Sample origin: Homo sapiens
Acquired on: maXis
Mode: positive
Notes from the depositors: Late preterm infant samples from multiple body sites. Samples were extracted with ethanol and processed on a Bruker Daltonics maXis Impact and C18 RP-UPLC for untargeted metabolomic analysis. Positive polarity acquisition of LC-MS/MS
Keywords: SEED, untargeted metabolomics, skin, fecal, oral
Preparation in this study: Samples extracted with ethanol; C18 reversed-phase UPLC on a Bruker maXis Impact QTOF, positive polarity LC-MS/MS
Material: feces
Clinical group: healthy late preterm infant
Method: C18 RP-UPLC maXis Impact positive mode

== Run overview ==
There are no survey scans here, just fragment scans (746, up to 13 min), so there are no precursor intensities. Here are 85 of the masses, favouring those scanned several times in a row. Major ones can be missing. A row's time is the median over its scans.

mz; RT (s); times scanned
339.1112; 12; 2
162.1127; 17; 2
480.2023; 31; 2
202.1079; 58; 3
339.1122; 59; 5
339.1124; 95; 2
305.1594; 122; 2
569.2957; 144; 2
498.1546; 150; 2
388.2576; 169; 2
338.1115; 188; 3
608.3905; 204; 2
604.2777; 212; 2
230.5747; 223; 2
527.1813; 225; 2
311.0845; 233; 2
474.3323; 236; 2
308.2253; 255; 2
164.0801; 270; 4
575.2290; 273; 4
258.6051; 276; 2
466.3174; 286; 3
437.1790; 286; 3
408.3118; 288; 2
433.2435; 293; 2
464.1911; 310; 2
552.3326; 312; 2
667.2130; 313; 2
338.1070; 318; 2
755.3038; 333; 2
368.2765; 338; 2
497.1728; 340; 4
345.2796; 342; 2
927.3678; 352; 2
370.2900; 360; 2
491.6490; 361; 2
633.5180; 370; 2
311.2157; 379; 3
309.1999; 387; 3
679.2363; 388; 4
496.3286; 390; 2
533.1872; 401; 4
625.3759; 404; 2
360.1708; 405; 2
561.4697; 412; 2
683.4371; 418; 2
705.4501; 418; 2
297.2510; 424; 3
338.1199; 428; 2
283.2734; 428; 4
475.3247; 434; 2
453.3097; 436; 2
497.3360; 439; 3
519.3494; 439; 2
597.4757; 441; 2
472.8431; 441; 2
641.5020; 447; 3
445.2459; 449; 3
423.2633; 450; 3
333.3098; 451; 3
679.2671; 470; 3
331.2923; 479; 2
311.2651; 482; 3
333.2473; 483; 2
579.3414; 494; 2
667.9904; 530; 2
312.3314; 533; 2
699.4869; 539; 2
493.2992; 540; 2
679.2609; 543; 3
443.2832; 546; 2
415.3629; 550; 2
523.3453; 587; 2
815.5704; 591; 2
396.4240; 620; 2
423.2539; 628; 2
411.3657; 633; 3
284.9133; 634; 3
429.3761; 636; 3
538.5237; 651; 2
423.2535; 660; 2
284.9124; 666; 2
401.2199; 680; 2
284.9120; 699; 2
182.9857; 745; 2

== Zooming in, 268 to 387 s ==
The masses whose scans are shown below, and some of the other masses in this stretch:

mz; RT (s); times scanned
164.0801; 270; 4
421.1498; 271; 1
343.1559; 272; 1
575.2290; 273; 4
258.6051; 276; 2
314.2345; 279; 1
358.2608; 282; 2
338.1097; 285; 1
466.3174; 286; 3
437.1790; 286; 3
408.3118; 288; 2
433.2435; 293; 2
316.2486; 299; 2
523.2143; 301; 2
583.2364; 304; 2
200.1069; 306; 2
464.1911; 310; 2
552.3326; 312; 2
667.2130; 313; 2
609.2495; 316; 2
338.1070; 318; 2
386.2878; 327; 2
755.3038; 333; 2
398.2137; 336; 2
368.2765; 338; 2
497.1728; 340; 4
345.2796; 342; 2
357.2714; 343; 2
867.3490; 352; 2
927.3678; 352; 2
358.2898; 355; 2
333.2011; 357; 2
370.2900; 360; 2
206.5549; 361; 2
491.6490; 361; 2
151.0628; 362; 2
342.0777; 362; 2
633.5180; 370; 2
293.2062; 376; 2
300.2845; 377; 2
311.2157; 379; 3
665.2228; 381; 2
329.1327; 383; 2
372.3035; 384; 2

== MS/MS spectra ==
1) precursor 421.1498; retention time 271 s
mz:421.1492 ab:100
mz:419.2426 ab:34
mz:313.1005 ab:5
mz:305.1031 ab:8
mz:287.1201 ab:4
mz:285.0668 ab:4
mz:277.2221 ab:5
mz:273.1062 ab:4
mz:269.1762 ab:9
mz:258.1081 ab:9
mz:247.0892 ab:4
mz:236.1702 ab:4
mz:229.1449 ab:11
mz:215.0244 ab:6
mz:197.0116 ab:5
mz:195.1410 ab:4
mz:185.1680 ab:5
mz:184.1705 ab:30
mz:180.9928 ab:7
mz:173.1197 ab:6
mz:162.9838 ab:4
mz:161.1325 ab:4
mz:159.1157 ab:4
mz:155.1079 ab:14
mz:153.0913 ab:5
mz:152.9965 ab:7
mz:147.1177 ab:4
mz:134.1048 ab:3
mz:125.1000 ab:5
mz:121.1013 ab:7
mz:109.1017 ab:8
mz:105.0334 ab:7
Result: Best ion formula, uncertain: C19H26NaO9+. This scan alone may not settle the call.

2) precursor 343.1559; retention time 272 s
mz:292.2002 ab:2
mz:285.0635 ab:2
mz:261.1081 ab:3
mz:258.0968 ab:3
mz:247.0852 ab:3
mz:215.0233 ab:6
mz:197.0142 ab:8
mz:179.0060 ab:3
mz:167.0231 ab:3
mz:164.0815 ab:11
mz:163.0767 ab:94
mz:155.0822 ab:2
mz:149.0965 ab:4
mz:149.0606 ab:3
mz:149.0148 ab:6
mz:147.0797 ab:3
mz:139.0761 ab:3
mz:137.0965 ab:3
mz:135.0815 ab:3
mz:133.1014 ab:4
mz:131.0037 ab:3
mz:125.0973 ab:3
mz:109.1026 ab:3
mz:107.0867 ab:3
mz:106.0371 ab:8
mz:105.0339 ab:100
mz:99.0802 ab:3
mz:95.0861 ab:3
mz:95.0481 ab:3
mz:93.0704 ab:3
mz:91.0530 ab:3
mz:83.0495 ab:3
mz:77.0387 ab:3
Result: Tentatively Di(propylene glycol) dibenzoate, CC(COCC(C)OC(=O)c1ccccc1)OC(=O)c1ccccc1 (C20H22O5, [M+H]+). (p = 0.58). Likely class: Benzene and substituted derivatives.
Peaks: 163.0767 C10H11O2+ (C10H12O3 lost); 149.0965 C10H13O+ (C10H10O4 lost); 105.0339 C7H5O+
Candidates for C20H22O5 [M+H]+, with the chance of each: Di(propylene glycol) dibenzoate, CC(COCC(C)OC(=O)c1ccccc1)OC(=O)c1ccccc1 0.58; 2-(2-benzoyloxypropoxy)propyl benzoate, CC(COC(=O)c1ccccc1)OCC(C)OC(=O)c1ccccc1 0.11; 3-(3-benzoyloxypropoxy)propyl benzoate, O=C(OCCCOCCCOC(=O)c1ccccc1)c1ccccc1 0.10; 2-(1-benzoyloxypropan-2-yloxy)propyl benzoate, CC(COC(=O)c1ccccc1)OC(C)COC(=O)c1ccccc1 0.09; not listed 0.12

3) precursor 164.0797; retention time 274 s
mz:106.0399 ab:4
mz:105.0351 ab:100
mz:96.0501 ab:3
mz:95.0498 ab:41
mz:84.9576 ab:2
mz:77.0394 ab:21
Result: C10H11O2+; most likely C10H10O2 as [M+H]+. No structure assigned. The selected precursor is its M+1 isotope peak. (p = 0.89)

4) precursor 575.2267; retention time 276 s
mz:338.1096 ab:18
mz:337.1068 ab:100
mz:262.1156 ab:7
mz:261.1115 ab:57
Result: Best ion formula, uncertain: C31H36NaO9+. (p = 0.60)

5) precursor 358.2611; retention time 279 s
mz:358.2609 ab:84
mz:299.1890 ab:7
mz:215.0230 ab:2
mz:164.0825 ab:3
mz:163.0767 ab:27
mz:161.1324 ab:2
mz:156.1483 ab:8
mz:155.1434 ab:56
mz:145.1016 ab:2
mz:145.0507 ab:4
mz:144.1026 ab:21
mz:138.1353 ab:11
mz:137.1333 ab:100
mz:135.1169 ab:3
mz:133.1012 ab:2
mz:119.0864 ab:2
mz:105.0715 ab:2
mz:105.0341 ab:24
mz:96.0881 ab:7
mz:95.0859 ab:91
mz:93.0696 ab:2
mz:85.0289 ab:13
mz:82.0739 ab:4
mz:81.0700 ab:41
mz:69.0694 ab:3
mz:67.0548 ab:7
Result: C19H36NO5+; most likely C19H35NO5 as [M+H]+. No structure assigned. (p = 0.79).
Peaks: 358.2609 C19H36NO5+ precursor; 299.1890 C16H27O5+ (C3H9N lost); 163.0767 C10H11O2+; 155.1434 C10H19O+; 145.0507 C6H9O4+; 144.1026 C7H14NO2+; 137.1333 C10H17+; 105.0341 C7H5O+; 95.0859 C7H11+; 85.0289 C4H5O2+; 81.0700 C6H9+; 67.0548 C5H7+

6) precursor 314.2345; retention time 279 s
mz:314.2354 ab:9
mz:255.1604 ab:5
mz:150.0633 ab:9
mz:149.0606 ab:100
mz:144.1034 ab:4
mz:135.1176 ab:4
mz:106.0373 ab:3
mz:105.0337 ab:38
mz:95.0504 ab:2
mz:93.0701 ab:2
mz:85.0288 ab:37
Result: Ion formula C17H32NO4+; adduct and structure open. This scan alone may not settle the call. (p = 0.91).
Peaks: 314.2354 C17H32NO4+ precursor; 255.1604 C14H23O4+ (C3H9N lost); 149.0606 C9H9O2+; 144.1034 C7H14NO2+ (C10H18O2 lost); 105.0337 C7H5O+; 85.0288 C4H5O2+

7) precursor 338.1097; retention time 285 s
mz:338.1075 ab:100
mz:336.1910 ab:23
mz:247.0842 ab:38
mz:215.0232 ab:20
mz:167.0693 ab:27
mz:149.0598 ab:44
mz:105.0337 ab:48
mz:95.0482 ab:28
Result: Likely Diethylene glycol dibenzoate, O=C(OCCOCCOC(=O)c1ccccc1)c1ccccc1 (C18H18O5, [M+Na]+). The selected precursor is its M+1 isotope peak. (p = 0.74)

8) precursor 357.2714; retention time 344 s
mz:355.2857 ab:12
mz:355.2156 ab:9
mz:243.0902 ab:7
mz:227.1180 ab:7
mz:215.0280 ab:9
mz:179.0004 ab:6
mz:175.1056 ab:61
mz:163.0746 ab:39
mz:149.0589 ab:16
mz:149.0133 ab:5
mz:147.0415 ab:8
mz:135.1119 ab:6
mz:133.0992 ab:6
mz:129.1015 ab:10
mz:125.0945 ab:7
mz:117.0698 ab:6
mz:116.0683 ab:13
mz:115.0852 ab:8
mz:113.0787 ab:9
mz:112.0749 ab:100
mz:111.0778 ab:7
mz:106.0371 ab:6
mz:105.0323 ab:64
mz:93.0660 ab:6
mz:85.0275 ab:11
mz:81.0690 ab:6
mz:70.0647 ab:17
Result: Low-mass fragments fit 135.1119 C5H15N2O2+, 115.0852 C5H11N2O+, 70.0647 C4H8N+. No confident formula. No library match.

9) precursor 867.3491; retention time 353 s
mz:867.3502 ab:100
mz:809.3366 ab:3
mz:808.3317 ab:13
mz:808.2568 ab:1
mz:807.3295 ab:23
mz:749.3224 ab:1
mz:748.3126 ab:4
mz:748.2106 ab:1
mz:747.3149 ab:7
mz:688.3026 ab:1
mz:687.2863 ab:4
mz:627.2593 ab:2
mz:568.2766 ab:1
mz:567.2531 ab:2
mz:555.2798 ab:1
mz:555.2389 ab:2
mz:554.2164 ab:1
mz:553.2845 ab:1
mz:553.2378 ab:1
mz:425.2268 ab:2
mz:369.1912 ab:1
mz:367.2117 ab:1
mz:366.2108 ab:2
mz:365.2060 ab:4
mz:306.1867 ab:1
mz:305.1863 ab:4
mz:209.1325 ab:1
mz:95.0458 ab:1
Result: Neutral losses: C2H4O2 to 807.3295, C6H12O6 to 687.2863. No confident formula. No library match.

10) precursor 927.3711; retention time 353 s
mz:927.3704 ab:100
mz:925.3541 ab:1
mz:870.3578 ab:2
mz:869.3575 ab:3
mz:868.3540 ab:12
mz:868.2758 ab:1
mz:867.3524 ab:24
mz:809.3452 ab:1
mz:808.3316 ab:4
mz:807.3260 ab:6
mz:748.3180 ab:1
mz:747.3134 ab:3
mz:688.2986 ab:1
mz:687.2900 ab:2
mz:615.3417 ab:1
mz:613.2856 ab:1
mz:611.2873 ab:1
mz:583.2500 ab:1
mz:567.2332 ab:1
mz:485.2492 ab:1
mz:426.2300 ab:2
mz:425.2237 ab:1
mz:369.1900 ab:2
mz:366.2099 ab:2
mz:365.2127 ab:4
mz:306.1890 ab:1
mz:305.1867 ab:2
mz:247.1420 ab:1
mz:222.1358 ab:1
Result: Neutral losses: C2H4O2 to 867.3524, C6H12O6 to 747.3134. No confident formula. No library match.

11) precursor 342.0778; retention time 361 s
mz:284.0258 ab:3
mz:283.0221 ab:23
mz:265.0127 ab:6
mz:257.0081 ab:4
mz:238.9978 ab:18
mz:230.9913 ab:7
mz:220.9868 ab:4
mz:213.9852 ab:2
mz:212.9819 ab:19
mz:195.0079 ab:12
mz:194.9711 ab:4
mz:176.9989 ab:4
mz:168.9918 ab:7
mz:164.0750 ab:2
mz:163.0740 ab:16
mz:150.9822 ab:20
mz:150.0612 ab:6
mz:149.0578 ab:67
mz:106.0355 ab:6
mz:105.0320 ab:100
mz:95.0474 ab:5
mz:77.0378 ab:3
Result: Probably not a sample metabolite as such: calcium adduct ion, CaC17H19N2OCl+. (p = 0.55)

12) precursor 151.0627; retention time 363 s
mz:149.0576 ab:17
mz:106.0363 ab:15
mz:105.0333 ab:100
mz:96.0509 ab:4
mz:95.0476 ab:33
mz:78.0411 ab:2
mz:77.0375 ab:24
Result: C6H7N4O+; most likely C6H6N4O as [M+H]+. No structure assigned. This scan alone may not settle the call. (p = 0.81)

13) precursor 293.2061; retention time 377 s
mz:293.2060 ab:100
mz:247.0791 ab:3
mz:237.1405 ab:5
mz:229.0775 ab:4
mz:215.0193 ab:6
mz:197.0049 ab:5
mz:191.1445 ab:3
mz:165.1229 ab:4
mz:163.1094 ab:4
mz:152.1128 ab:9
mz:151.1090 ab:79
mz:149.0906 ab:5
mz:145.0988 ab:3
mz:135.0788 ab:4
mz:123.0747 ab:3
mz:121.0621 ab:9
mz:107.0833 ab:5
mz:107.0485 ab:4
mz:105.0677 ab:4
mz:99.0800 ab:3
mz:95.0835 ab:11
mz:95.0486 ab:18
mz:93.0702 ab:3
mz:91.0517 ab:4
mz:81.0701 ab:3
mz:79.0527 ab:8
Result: Best ion formula, uncertain: C16H30NaO3+. This scan alone may not settle the call. (p = 0.65).
Peaks: 293.2060 C16H30NaO3+ precursor; 191.1445 C13H19O+; 163.1094 C9H16NaO+ (C7H14O2 lost); 151.1090 C8H16NaO+ (C8H14O2 lost); 135.0788 C7H12NaO+ (C9H18O2 lost); 121.0621 C6H10NaO+ (C10H20O2 lost)

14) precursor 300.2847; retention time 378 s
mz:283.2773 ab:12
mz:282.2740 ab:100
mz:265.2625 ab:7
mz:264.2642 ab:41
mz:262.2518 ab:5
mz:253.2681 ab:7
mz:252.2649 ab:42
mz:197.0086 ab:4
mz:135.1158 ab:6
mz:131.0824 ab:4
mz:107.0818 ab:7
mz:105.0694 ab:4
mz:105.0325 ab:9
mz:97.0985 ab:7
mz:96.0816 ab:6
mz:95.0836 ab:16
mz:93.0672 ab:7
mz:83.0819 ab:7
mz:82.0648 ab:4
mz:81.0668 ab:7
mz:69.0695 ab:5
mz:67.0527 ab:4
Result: Neutral losses: H2O to 282.2740, 2 H2O to 264.2642. Low-mass fragments fit 96.0816 C6H10N+, 69.0695 C5H9+. No confident formula. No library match.

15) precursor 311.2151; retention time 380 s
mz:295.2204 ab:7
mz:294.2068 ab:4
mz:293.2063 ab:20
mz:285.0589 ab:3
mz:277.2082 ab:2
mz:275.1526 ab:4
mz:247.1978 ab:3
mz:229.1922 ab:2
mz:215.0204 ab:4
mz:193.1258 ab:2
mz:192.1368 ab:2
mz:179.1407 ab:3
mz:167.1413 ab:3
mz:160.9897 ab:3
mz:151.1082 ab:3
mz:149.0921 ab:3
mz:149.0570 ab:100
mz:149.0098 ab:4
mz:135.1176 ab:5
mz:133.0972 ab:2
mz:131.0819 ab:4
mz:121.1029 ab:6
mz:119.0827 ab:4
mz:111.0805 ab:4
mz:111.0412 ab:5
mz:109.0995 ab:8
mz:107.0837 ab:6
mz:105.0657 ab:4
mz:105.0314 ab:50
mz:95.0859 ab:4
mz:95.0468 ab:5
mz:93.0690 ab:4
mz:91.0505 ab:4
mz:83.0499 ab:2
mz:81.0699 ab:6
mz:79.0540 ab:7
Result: Neutral losses: H2O to 293.2063. Low-mass fragments fit 121.1029 C9H13+. No confident formula. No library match.

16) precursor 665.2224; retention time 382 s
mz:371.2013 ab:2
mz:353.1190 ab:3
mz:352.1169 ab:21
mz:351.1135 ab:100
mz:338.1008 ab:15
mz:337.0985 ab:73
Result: Candidate ion formulas, none certain: C35H37O13+, score 0.13. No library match.

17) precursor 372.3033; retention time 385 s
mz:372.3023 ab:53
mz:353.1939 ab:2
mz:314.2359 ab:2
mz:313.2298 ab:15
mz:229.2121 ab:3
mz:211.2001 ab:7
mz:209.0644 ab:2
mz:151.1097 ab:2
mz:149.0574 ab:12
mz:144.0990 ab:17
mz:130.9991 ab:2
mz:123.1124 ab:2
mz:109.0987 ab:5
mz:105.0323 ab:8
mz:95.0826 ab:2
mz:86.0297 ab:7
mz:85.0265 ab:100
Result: Neutral losses: C3H9N to 313.2298. Candidate ion formulas, none certain: C23H38N3O+, score 0.12. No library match.

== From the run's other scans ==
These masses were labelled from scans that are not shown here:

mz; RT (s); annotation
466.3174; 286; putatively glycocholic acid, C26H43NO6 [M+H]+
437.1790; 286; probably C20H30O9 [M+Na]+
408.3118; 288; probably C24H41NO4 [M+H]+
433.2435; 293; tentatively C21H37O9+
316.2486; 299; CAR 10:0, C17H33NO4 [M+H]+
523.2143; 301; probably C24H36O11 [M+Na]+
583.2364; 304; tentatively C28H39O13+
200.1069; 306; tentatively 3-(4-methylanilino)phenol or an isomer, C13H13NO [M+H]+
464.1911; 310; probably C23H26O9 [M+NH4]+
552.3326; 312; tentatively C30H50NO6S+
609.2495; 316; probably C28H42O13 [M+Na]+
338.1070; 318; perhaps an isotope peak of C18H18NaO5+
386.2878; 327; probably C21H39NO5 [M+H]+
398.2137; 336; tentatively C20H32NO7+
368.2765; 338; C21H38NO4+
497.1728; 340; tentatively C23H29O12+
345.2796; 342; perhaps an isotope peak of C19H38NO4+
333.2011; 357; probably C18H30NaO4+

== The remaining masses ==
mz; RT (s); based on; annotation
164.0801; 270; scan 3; perhaps an isotope peak of C10H11O2+
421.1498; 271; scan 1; tentatively C19H26NaO9+
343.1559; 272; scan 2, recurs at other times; tentatively Di(propylene glycol) dibenzoate, C20H22O5 [M+H]+, usually a lab contaminant (perhaps background, or a peak's tail)
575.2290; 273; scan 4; tentatively C31H36NaO9+
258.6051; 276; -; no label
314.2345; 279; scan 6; probably C17H32NO4+
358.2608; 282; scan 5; probably C19H35NO5 [M+H]+
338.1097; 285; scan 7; perhaps an isotope peak of C18H18NaO5+
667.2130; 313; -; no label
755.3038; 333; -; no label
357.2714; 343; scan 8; no label
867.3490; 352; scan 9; no label
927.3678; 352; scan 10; no label
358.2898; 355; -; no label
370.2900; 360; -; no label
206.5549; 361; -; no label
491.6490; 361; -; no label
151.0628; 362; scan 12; probably C6H6N4O [M+H]+
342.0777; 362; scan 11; probably a calcium adduct ion
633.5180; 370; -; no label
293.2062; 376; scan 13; tentatively C16H30NaO3+
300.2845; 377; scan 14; no label
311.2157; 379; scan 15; no label
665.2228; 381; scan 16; no label
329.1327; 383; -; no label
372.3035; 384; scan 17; no label